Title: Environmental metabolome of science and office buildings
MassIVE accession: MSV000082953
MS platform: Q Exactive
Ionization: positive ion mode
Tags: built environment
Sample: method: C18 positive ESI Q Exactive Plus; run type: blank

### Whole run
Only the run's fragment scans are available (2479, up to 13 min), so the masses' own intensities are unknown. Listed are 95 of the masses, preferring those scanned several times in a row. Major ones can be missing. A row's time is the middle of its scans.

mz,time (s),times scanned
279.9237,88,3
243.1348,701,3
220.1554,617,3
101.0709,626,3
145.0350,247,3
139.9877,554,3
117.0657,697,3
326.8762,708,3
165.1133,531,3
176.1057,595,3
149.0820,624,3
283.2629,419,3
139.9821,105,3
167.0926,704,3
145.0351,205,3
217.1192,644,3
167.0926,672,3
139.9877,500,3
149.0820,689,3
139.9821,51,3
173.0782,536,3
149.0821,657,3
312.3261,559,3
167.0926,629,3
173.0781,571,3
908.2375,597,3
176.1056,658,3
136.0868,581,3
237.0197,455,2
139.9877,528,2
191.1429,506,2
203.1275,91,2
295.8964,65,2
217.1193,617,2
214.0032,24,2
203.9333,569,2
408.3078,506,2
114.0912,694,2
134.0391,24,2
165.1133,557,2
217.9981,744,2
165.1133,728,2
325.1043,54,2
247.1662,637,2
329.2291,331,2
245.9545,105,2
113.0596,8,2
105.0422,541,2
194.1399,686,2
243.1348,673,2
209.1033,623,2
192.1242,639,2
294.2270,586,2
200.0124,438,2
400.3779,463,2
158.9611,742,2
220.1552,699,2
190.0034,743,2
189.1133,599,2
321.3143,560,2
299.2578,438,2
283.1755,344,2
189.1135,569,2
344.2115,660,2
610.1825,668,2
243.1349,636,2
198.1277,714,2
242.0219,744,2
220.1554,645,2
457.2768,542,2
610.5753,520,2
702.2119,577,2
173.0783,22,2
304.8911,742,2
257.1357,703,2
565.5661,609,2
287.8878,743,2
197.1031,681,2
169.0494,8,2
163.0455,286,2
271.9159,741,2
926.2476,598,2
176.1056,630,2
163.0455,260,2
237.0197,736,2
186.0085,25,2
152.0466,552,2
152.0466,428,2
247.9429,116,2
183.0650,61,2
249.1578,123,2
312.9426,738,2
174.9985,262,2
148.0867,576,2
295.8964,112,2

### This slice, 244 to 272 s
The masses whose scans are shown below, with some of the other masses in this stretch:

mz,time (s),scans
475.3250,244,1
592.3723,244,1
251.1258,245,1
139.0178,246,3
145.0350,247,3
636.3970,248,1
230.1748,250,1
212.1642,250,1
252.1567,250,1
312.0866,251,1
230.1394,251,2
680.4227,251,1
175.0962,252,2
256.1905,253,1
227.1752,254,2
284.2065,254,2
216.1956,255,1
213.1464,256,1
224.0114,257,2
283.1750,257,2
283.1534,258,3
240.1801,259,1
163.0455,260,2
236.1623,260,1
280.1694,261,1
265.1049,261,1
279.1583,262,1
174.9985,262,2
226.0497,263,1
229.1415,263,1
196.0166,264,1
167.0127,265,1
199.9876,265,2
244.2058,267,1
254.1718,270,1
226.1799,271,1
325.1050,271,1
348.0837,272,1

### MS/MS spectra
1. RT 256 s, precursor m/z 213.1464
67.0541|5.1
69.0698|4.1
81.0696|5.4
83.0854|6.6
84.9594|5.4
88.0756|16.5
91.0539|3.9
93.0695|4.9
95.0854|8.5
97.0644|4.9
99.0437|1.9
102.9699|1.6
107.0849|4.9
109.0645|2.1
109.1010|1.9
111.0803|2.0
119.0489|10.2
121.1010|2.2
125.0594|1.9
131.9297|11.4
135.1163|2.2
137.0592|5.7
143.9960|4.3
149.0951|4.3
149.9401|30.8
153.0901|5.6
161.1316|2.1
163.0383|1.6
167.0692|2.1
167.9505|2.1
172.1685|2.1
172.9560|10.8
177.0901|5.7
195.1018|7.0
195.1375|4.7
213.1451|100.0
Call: Small ions: 107.0849 C8H11+, 97.0644 C6H9O+, 95.0854 C7H11+, 93.0695 C7H9+, 81.0696 C6H9+. No confident formula. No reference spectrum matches.

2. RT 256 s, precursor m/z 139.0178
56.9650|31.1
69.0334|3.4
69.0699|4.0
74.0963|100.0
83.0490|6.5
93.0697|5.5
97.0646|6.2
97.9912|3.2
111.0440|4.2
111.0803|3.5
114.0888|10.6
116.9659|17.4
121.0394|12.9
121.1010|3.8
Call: No confident formula. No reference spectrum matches.

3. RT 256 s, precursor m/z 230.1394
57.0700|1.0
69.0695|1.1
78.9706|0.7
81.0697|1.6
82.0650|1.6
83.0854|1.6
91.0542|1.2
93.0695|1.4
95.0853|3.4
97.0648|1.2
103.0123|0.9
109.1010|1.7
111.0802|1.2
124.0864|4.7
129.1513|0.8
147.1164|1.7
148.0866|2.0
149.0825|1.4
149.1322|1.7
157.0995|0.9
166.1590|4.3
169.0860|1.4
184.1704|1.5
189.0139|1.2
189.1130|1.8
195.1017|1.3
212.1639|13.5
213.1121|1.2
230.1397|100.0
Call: Ion formula probably C12H16N5+. The call may need more than this one scan.
Chance of each structure for C12H15N5 [M+H]+: Cc1cc(C)nc(Nc2nc(C)cc(C)n2)n1, p=35%; Cc1cc(Nc2cc(C)nc(C)n2)nc(C)n1, p=4%; Cc1cc(Nc2nc(C)cc(C)n2)nc(C)n1 (in silico), p=4%; other, p=57%

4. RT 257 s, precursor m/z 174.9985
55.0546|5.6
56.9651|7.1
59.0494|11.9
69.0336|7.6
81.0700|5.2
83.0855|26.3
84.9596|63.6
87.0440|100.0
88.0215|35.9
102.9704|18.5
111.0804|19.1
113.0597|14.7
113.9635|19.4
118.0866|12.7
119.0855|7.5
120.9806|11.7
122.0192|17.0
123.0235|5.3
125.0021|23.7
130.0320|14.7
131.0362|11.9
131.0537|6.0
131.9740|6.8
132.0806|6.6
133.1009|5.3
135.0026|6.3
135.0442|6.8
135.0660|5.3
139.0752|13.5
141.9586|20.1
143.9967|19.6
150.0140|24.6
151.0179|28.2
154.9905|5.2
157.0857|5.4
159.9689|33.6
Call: No confident formula. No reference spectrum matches.

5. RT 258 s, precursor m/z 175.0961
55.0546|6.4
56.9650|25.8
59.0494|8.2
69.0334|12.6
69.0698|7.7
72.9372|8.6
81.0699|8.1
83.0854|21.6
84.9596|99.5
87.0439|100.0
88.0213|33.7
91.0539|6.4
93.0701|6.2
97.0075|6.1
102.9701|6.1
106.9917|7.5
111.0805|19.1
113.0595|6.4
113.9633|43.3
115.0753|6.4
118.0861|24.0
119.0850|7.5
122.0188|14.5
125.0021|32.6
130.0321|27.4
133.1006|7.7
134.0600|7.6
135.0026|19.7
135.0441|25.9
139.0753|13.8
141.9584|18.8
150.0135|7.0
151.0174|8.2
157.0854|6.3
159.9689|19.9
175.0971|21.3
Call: Mass differences fit 2 H2O to 139.0753, CH2O2 + H2O to 111.0805. Likely formula C8H14O4 ([M+H]+, ion C8H15O4+). Much of the strong signal is not assigned to this ion.

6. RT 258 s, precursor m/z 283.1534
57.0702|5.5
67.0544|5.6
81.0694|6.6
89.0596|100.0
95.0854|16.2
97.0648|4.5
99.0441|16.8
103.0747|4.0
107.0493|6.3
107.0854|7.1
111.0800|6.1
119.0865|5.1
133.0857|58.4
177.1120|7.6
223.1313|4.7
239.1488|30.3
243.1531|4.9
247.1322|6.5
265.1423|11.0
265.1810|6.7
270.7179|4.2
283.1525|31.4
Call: Mass differences fit H2O to 265.1423. Ion formula probably C15H23O5+. A better scan would help confirm this.

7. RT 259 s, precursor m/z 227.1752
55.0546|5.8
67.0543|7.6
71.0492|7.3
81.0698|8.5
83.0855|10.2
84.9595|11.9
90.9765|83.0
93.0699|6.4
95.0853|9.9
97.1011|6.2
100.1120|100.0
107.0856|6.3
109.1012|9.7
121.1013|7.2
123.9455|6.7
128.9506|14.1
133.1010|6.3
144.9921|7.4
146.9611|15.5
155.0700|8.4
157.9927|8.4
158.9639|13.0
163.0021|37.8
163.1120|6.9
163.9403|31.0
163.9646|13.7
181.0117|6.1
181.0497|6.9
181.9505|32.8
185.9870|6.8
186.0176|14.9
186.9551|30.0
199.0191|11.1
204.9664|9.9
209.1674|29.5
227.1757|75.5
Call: Ion formula probably C12H23N2O2+. Much of the strong signal is not assigned to this ion.

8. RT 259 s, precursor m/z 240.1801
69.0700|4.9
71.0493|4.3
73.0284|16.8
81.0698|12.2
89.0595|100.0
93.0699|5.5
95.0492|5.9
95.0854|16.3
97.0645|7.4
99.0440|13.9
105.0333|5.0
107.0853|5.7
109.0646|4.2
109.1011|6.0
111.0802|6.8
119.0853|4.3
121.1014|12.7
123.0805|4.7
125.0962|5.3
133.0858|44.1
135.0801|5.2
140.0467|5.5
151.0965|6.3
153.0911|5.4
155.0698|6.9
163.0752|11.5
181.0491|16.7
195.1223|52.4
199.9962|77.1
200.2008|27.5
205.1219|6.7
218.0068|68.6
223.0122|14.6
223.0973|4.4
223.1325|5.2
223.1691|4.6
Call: Mass differences fit C2H7N to 195.1223. Likely formula C10H22O5 ([M+NH4]+, ion C10H26NO5+). Much of the strong signal is not assigned to this ion.

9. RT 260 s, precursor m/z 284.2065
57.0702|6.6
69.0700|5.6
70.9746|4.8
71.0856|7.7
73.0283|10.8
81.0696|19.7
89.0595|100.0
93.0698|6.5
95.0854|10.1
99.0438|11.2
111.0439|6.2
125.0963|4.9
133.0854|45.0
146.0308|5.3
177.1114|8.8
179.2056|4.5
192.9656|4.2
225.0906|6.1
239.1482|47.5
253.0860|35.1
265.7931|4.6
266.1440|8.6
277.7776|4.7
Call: Mass differences fit C2H7N to 239.1482. Likely formula C12H26O6 ([M+NH4]+, ion C12H30NO6+).

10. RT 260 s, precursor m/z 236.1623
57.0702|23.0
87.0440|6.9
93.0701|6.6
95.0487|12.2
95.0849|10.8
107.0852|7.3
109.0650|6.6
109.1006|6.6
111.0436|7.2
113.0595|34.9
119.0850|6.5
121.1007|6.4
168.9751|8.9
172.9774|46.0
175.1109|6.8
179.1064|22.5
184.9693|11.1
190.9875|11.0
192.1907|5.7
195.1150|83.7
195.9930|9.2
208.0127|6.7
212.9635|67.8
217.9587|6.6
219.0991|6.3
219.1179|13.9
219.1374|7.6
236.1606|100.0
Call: Ion formula probably C12H23NNaO2+. This ion alone may not settle the call.

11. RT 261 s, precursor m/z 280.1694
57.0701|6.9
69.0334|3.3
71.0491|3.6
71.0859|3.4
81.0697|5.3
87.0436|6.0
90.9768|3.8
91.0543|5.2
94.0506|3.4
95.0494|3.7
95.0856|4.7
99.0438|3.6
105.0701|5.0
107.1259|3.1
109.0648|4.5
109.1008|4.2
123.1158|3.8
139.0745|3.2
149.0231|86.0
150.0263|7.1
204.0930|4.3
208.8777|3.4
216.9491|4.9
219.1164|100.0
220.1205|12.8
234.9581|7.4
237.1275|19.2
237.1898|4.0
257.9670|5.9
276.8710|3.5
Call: Ion formula probably C19H22NO+.

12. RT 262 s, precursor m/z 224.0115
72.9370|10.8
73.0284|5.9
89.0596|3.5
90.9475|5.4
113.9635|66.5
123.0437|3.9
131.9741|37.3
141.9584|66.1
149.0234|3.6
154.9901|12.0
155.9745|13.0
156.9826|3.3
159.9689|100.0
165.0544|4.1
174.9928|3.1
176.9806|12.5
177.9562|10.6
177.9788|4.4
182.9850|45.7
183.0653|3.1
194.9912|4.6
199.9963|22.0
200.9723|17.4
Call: Reads as inorganic or metal-containing ion.

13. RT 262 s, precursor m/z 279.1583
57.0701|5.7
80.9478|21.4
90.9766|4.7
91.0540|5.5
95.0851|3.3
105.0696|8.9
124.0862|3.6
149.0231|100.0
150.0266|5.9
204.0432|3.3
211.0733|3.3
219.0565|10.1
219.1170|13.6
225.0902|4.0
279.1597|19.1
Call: Likely formula C16H22O4 ([M+H]+, ion C16H23O4+). A better scan would help confirm this.

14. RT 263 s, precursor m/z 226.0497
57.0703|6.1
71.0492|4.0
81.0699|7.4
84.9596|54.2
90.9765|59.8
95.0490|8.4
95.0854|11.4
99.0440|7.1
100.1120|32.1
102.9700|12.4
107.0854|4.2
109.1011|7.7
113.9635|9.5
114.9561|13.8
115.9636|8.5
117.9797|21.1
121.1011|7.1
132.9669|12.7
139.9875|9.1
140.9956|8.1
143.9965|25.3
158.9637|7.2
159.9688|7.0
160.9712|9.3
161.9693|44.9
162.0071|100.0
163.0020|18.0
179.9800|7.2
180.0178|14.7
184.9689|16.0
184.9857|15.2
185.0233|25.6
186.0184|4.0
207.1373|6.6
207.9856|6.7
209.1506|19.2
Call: Small ions: 99.0440 C5H7O2+, 57.0703 C4H9+. No confident formula. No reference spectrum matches.

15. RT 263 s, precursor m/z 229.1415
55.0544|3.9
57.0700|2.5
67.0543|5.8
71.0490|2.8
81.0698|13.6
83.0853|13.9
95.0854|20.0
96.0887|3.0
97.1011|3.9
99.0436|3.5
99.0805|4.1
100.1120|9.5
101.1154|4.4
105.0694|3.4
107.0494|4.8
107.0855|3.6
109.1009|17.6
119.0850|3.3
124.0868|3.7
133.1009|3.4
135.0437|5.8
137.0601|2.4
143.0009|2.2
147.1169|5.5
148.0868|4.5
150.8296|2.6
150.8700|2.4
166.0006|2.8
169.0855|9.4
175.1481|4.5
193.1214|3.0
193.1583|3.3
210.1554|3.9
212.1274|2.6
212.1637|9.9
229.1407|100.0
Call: Mass differences fit 2 H2O to 193.1214. Small ions: 109.1009 C8H13+, 100.1120 C6H14N+, 95.0854 C7H11+, 83.0853 C6H11+, 81.0698 C6H9+. No confident formula. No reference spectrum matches.

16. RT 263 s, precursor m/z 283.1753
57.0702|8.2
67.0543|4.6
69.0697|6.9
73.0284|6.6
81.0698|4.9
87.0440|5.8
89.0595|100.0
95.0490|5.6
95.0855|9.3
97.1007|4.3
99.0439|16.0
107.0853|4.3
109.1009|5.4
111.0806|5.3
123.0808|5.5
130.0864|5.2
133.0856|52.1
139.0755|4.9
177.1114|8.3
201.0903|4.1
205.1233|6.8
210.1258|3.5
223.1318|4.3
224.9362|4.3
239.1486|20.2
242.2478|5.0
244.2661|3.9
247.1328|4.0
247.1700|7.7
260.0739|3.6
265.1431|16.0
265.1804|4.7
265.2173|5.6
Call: Likely Hexaethylene glycol, OCCOCCOCCOCCOCCOCCO (C12H26O7, [M+H]+).
Chance of each structure for C12H26O7 [M+H]+: Hexaethylene glycol, OCCOCCOCCOCCOCCOCCO, p=78%; other, p=22%

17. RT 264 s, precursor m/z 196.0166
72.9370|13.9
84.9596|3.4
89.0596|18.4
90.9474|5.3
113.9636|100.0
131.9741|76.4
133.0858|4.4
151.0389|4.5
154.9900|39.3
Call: Probably not a sample metabolite as such: iron adduct ion, FeC6H10N3O+.

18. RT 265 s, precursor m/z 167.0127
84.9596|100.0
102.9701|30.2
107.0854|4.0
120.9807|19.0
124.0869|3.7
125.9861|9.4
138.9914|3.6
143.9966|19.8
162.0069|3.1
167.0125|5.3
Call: Reads as inorganic or metal-containing ion.

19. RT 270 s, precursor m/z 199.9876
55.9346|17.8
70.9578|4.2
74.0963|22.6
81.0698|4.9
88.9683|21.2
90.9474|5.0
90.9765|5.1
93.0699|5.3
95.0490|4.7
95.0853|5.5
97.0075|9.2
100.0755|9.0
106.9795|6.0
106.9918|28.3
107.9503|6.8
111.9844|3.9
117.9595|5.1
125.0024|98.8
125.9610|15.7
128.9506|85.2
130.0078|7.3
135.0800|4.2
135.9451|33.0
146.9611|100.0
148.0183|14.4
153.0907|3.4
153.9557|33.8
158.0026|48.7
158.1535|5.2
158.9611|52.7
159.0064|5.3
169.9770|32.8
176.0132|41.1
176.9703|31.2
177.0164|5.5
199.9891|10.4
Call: Probably not a sample metabolite as such: iron adduct ion, FeC5H8N2O3+.

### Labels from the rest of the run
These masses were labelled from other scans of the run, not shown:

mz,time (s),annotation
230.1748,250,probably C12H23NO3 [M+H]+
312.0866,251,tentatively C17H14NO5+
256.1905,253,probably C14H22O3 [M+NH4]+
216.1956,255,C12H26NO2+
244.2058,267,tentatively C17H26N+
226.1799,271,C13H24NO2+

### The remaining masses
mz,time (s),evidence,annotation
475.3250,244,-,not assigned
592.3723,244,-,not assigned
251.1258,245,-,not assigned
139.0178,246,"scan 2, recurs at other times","not assigned (perhaps background, or a peak's tail)"
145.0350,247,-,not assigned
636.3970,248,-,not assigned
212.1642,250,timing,probably [M+H-H2O]+ of the molecule that gives 230.1748 (C12H23NO3)
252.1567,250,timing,probably [M+Na]+ of the molecule that gives 230.1748 (C12H23NO3)
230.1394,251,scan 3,tentatively C12H16N5+
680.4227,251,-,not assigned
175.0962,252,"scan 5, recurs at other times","probably C8H14O4 [M+H]+ (the spectrum may be mixed) (perhaps background, or a peak's tail)"
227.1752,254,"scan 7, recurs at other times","tentatively C12H23N2O2+ (the spectrum may be mixed) (perhaps background, or a peak's tail)"
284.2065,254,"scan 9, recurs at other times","probably C12H26O6 [M+NH4]+ (perhaps background, or a peak's tail)"
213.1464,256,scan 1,not assigned
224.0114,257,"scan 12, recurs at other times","probably an inorganic or metal-containing ion (perhaps background, or a peak's tail)"
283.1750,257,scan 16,"likely Hexaethylene glycol, C12H26O7 [M+H]+, usually a lab contaminant"
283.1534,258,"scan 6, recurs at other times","tentatively C15H23O5+ (perhaps background, or a peak's tail)"
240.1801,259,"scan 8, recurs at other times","probably C10H22O5 [M+NH4]+ (the spectrum may be mixed) (perhaps background, or a peak's tail)"
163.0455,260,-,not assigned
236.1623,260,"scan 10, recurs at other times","tentatively C12H23NNaO2+ (perhaps background, or a peak's tail)"
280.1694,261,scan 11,tentatively C19H22NO+
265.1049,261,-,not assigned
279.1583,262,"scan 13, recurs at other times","probably C16H22O4 [M+H]+ (perhaps background, or a peak's tail)"
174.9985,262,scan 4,not assigned
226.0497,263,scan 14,not assigned
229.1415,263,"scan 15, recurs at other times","not assigned (perhaps background, or a peak's tail)"
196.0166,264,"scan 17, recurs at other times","probably an iron adduct ion (perhaps background, or a peak's tail)"
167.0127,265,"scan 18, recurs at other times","probably an inorganic or metal-containing ion (perhaps background, or a peak's tail)"
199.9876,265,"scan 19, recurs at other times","probably an iron adduct ion (perhaps background, or a peak's tail)"
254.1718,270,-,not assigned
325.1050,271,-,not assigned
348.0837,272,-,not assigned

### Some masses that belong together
- At 250 s, 3 masses probably come from one molecule, C12H23NO3: 230.1748 [M+H]+, 252.1567 [M+Na]+ and 212.1642 [M+H-H2O]+.